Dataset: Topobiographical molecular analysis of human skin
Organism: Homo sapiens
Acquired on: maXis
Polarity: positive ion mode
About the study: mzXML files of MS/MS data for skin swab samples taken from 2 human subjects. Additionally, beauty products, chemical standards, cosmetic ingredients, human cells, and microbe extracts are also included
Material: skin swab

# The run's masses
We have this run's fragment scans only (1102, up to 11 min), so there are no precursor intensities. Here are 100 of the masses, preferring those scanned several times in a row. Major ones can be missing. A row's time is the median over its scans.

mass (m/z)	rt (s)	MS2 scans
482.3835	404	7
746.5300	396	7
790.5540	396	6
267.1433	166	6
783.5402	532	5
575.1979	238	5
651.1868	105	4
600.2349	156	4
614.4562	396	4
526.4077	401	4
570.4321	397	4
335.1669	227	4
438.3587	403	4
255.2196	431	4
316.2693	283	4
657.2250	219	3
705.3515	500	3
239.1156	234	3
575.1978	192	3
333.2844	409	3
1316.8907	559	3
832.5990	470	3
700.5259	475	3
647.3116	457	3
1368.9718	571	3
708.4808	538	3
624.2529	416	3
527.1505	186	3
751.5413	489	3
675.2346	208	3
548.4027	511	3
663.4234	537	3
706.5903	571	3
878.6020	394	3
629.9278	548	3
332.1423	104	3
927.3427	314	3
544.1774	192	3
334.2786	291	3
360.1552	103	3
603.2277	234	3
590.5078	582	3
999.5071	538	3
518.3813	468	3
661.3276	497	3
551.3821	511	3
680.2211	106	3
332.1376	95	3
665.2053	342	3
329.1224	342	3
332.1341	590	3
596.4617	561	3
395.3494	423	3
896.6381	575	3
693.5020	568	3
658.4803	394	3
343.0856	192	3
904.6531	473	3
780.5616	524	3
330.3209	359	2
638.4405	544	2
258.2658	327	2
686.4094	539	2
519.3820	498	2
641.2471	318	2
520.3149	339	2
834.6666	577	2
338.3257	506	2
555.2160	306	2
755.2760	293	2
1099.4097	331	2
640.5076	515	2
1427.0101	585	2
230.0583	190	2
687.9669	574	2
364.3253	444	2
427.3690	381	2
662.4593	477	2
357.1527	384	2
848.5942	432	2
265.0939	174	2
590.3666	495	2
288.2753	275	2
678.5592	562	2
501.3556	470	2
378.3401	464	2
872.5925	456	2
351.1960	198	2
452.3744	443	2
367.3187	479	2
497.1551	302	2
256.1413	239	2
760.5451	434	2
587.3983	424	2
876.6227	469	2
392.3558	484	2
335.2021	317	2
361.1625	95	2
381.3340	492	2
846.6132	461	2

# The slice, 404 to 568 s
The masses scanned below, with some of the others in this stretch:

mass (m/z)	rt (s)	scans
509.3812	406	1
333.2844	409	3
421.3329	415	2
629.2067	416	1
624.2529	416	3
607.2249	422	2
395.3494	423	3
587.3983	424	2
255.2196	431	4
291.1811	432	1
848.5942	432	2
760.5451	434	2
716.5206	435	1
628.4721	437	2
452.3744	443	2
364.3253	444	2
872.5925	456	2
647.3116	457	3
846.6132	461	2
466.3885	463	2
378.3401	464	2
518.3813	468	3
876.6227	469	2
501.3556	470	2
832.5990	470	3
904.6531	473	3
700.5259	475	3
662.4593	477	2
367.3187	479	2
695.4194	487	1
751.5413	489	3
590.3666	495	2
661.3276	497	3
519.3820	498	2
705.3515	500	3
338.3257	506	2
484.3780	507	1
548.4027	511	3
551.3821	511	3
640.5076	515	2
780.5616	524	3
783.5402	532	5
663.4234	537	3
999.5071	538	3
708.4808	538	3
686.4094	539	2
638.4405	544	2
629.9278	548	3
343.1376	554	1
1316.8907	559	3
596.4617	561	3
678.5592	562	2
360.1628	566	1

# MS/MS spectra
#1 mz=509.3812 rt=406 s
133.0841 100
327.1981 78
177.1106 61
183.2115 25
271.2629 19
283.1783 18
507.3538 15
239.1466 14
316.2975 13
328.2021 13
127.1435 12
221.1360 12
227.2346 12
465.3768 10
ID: Best ion formula, uncertain: C30H53O6+. A better scan would help confirm this. Estimated probability 0.77.
Peak assignments:
- 183.2115: C13H27+
- 227.2346: C15H31O+
- 239.1466: C10H23O6+
- 271.2629: C17H35O2+

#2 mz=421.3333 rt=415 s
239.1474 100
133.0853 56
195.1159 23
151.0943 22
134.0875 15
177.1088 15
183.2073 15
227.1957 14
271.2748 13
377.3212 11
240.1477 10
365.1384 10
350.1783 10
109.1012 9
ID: Best ion formula, uncertain: C26H45O4+. Much of the strong signal is not assigned to this ion.

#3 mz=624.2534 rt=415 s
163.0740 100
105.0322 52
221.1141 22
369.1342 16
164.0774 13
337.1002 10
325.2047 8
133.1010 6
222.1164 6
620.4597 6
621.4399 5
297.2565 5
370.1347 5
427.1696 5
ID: Best ion formula, uncertain: C26H42NO16+. A better scan would help confirm this. Estimated probability 0.77.
Peak assignments:
- 105.0322: C7H5O+
- 133.1010: C10H13+
- 163.0740: C10H11O2+
- 221.1141: C13H17O3+
- 297.2565: C22H33+
- 369.1342: C14H25O11+
- 427.1696: C24H27O7+

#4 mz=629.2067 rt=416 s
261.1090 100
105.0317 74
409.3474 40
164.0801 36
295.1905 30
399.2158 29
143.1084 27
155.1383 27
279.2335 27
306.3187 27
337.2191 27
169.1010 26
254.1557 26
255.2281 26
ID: Best ion formula, uncertain: C26H38NaO16+. This ion alone may not settle the call. Estimated probability 0.73.
Peak assignments:
- 169.1010: C13H13+
- 255.2281: C16H31O2+
- 279.2335: C18H31O2+
- 295.1905: C17H27O4+
- 337.2191: C16H33O7+

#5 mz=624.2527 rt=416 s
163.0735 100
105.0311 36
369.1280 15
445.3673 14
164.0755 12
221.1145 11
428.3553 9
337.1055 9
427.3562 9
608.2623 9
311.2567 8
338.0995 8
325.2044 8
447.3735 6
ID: Best ion formula, uncertain: C26H42NO16+. A better scan would help confirm this. Estimated probability 0.79.
Peak assignments:
- 105.0311: C7H5O+
- 163.0735: C10H11O2+
- 221.1145: C13H17O3+
- 311.2567: C19H35O3+
- 337.1055: C20H17O5+
- 338.0995: C19H16NO5+

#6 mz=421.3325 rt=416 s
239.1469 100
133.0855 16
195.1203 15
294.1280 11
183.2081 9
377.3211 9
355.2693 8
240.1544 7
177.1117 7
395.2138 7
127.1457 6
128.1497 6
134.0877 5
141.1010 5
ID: Best ion formula, uncertain: C26H45O4+. A better scan would help confirm this. Much of the strong signal is not assigned to this ion.

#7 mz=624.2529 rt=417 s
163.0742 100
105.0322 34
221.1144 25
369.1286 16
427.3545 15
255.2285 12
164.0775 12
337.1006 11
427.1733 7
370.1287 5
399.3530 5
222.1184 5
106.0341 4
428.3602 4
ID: Best ion formula, uncertain: C26H42NO16+. A better scan would help confirm this. Estimated probability 0.77.
Peak assignments:
- 105.0322: C7H5O+
- 163.0742: C10H11O2+
- 221.1144: C13H17O3+
- 255.2285: C16H31O2+
- 370.1287: C13H24NO11+
- 427.1733: C24H27O7+

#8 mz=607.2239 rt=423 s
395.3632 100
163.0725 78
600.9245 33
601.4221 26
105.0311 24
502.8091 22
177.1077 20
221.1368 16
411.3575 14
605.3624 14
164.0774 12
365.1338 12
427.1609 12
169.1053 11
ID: Best ion formula, uncertain: C26H39O16+. This ion alone may not settle the call. Much of the strong signal is not assigned to this ion.

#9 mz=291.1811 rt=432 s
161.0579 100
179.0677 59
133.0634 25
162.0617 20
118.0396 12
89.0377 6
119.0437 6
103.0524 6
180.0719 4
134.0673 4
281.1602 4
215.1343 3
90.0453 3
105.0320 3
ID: Best ion formula, uncertain: C15H23N4O2+. Estimated probability 0.55.
Candidates for C15H22N4O2 [M+H]+, with the chance of each:
- COc1ccc(C=CC(=O)NCCCCNC(=N)N)cc1 (in silico), p=16%
- none of these, p=84%
Peak assignments:
- 89.0377: C7H5+
- 103.0524: C8H7+ loss of C7H16N4O2
- 118.0396: C6H4N3+ loss of C9H19NO2
- 133.0634: C9H9O+ loss of C6H14N4O
- 161.0579: C10H9O2+ loss of C5H14N4

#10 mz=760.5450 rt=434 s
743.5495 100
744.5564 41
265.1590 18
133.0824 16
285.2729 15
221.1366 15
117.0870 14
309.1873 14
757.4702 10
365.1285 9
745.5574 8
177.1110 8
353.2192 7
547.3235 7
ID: Best ion formula, uncertain: C37H78NO14+.

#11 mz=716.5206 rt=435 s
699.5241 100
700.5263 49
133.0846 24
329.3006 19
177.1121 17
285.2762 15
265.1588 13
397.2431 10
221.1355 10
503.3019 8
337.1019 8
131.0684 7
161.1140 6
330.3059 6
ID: Best ion formula, uncertain: C35H74NO13+.

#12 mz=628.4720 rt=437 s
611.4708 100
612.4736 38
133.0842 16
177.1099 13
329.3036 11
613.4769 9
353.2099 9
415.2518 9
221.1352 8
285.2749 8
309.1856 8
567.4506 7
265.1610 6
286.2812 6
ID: Best ion formula, uncertain: C34H66N3O5S+. Estimated probability 0.50.
Candidates for C34H65N3O5S [M+H]+, with the chance of each:
- Squalamine, CC(C)C(CCC(C)C1CCC2C3C(O)CC4CC(NCCCNCCCCN)CCC4(C)C3CCC12C)OS(=O)(=O)O, p=35%
- none of these, p=65%
Peak assignments:
- 265.1610: C16H25OS+
- 285.2749: C18H37O2+
- 286.2812: C16H36N3O+
- 329.3036: C20H41O3+
- 415.2518: C22H39O5S+
- 567.4506: C33H63N2O3S+ loss of CH3NO2

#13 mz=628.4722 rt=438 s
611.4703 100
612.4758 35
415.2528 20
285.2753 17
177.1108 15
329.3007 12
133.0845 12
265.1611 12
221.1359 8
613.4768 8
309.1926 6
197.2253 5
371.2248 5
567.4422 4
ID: Tentatively Squalamine, CC(C)C(CCC(C)C1CCC2C3C(O)CC4CC(NCCCNCCCCN)CCC4(C)C3CCC12C)OS(=O)(=O)O or a related isomer (C34H65N3O5S, [M+H]+). Estimated probability 0.50.
Candidates for C34H65N3O5S [M+H]+, with the chance of each:
- Squalamine, CC(C)C(CCC(C)C1CCC2C3C(O)CC4CC(NCCCNCCCCN)CCC4(C)C3CCC12C)OS(=O)(=O)O, p=37%
- none of these, p=63%
Peak assignments:
- 197.2253: C14H29+
- 265.1611: C16H25OS+
- 285.2753: C18H37O2+
- 309.1926: C20H25N2O+
- 329.3007: C20H41O3+
- 371.2248: C20H35O4S+
- 415.2528: C22H39O5S+

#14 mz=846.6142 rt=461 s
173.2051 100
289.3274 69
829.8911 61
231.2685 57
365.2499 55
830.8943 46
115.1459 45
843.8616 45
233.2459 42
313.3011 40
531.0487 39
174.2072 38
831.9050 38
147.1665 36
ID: Best ion formula, uncertain: C46H89NO10P+. A better scan would help confirm this.

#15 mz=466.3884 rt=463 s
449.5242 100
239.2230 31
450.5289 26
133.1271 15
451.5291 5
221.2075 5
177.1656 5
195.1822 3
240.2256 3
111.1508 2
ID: Best ion formula, uncertain: C28H52NO4+. This ion alone may not settle the call. Much of the strong signal is not assigned to this ion.

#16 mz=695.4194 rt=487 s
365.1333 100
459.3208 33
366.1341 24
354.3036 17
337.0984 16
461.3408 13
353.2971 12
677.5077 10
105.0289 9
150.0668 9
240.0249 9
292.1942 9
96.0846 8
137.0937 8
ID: Best ion formula, uncertain: C36H64KO10+. This ion alone may not settle the call. Estimated probability 0.52.
Peak assignments:
- 137.0937: C9H13O+
- 459.3208: C27H48KO3+

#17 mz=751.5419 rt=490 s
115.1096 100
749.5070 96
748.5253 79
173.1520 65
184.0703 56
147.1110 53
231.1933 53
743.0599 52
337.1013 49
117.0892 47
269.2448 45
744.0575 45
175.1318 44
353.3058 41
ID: A weak lead: SM 37:6;O3, C42H75N2O7P, [M+H]+. Estimated probability 0.58.
Peak assignments:
- 115.1096: C7H15O+
- 117.0892: C6H13O2+
- 147.1110: C6H15N2O2+
- 173.1520: C10H21O2+
- 175.1318: C9H19O3+
- 184.0703: C5H15NO4P+
- 231.1933: C13H27O3+
- 269.2448: C17H33O2+

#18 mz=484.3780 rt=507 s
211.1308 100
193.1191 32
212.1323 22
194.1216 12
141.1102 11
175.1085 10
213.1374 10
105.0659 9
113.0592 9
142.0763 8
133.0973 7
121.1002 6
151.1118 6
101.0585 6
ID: Best ion formula, uncertain: C31H50NO3+. Estimated probability 0.55.
Peak assignments:
- 101.0585: C5H9O2+
- 113.0592: C6H9O2+
- 121.1002: C9H13+
- 151.1118: C10H15O+
- 193.1191: C12H17O2+
- 211.1308: C12H19O3+

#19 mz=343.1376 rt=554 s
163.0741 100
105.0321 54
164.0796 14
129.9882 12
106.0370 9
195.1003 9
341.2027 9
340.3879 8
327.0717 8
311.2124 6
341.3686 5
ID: Best ion formula, uncertain: C16H23O8+. A better scan would help confirm this. Estimated probability 0.71.
Peak assignments:
- 105.0321: C7H5O+
- 163.0741: C10H11O2+ loss of C6H12O6
- 195.1003: C11H15O3+ loss of C5H8O5

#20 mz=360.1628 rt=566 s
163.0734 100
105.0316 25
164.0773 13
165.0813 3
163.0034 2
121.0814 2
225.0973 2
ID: Best ion formula, uncertain: C16H26NO8+. A better scan would help confirm this. Estimated probability 0.65.
Peak assignments:
- 105.0316: C7H5O+
- 163.0734: C10H11O2+ loss of C6H15NO6

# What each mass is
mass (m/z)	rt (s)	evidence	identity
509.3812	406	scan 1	tentatively C30H53O6+, in a PEG-type series, so probably a contaminant
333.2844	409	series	likely an ethoxylated polymer, one of a series with steps of C2H4O
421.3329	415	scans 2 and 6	tentatively C26H45O4+ (the spectrum may be mixed), in a PEG-type series, so probably a contaminant
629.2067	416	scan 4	tentatively C26H38NaO16+
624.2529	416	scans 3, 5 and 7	tentatively C26H42NO16+
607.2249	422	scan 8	tentatively C26H39O16+ (the spectrum may be mixed)
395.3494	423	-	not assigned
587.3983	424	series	likely an ethoxylated polymer, one of a series with steps of C2H4O
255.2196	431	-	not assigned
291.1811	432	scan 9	tentatively C15H23N4O2+
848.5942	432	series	likely an ethoxylated polymer, one of a series with steps of C2H4O
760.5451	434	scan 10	tentatively C37H78NO14+, in a PEG-type series, so probably a contaminant
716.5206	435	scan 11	tentatively C35H74NO13+, in a PEG-type series, so probably a contaminant
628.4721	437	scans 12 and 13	tentatively Squalamine or an isomer, C34H65N3O5S [M+H]+
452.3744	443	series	likely an ethoxylated polymer, one of a series with steps of C2H4O
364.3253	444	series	likely an ethoxylated polymer, one of a series with steps of C2H4O
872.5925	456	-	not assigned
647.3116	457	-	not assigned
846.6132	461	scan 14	tentatively C46H89NO10P+
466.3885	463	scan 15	tentatively C28H52NO4+ (the spectrum may be mixed), in a PEG-type series, so probably a contaminant
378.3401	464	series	likely an ethoxylated polymer, one of a series with steps of C2H4O
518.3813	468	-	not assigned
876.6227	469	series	likely an ethoxylated polymer, one of a series with steps of C2H4O
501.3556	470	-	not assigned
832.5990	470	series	likely an ethoxylated polymer, one of a series with steps of C2H4O
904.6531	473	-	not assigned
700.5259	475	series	likely an ethoxylated polymer, one of a series with steps of C2H4O
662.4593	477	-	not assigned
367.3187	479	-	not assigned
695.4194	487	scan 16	tentatively C36H64KO10+
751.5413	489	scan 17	tentatively SM 37:6;O3, C42H75N2O7P [M+H]+
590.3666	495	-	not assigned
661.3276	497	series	likely an ethoxylated polymer, one of a series with steps of C2H4O
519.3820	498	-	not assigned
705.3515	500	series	likely an ethoxylated polymer, one of a series with steps of C2H4O
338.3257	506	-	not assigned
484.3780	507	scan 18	tentatively C31H50NO3+
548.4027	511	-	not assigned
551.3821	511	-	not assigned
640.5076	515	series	likely an ethoxylated polymer, one of a series with steps of C2H4O
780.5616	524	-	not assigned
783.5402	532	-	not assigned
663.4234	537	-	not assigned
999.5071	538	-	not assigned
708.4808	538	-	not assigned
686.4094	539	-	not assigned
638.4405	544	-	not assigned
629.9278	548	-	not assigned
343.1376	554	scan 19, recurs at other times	tentatively C16H23O8+ (perhaps background, or a peak's tail)
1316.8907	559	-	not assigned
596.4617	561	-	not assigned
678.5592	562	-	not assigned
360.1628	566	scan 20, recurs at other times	tentatively C16H26NO8+ (perhaps background, or a peak's tail)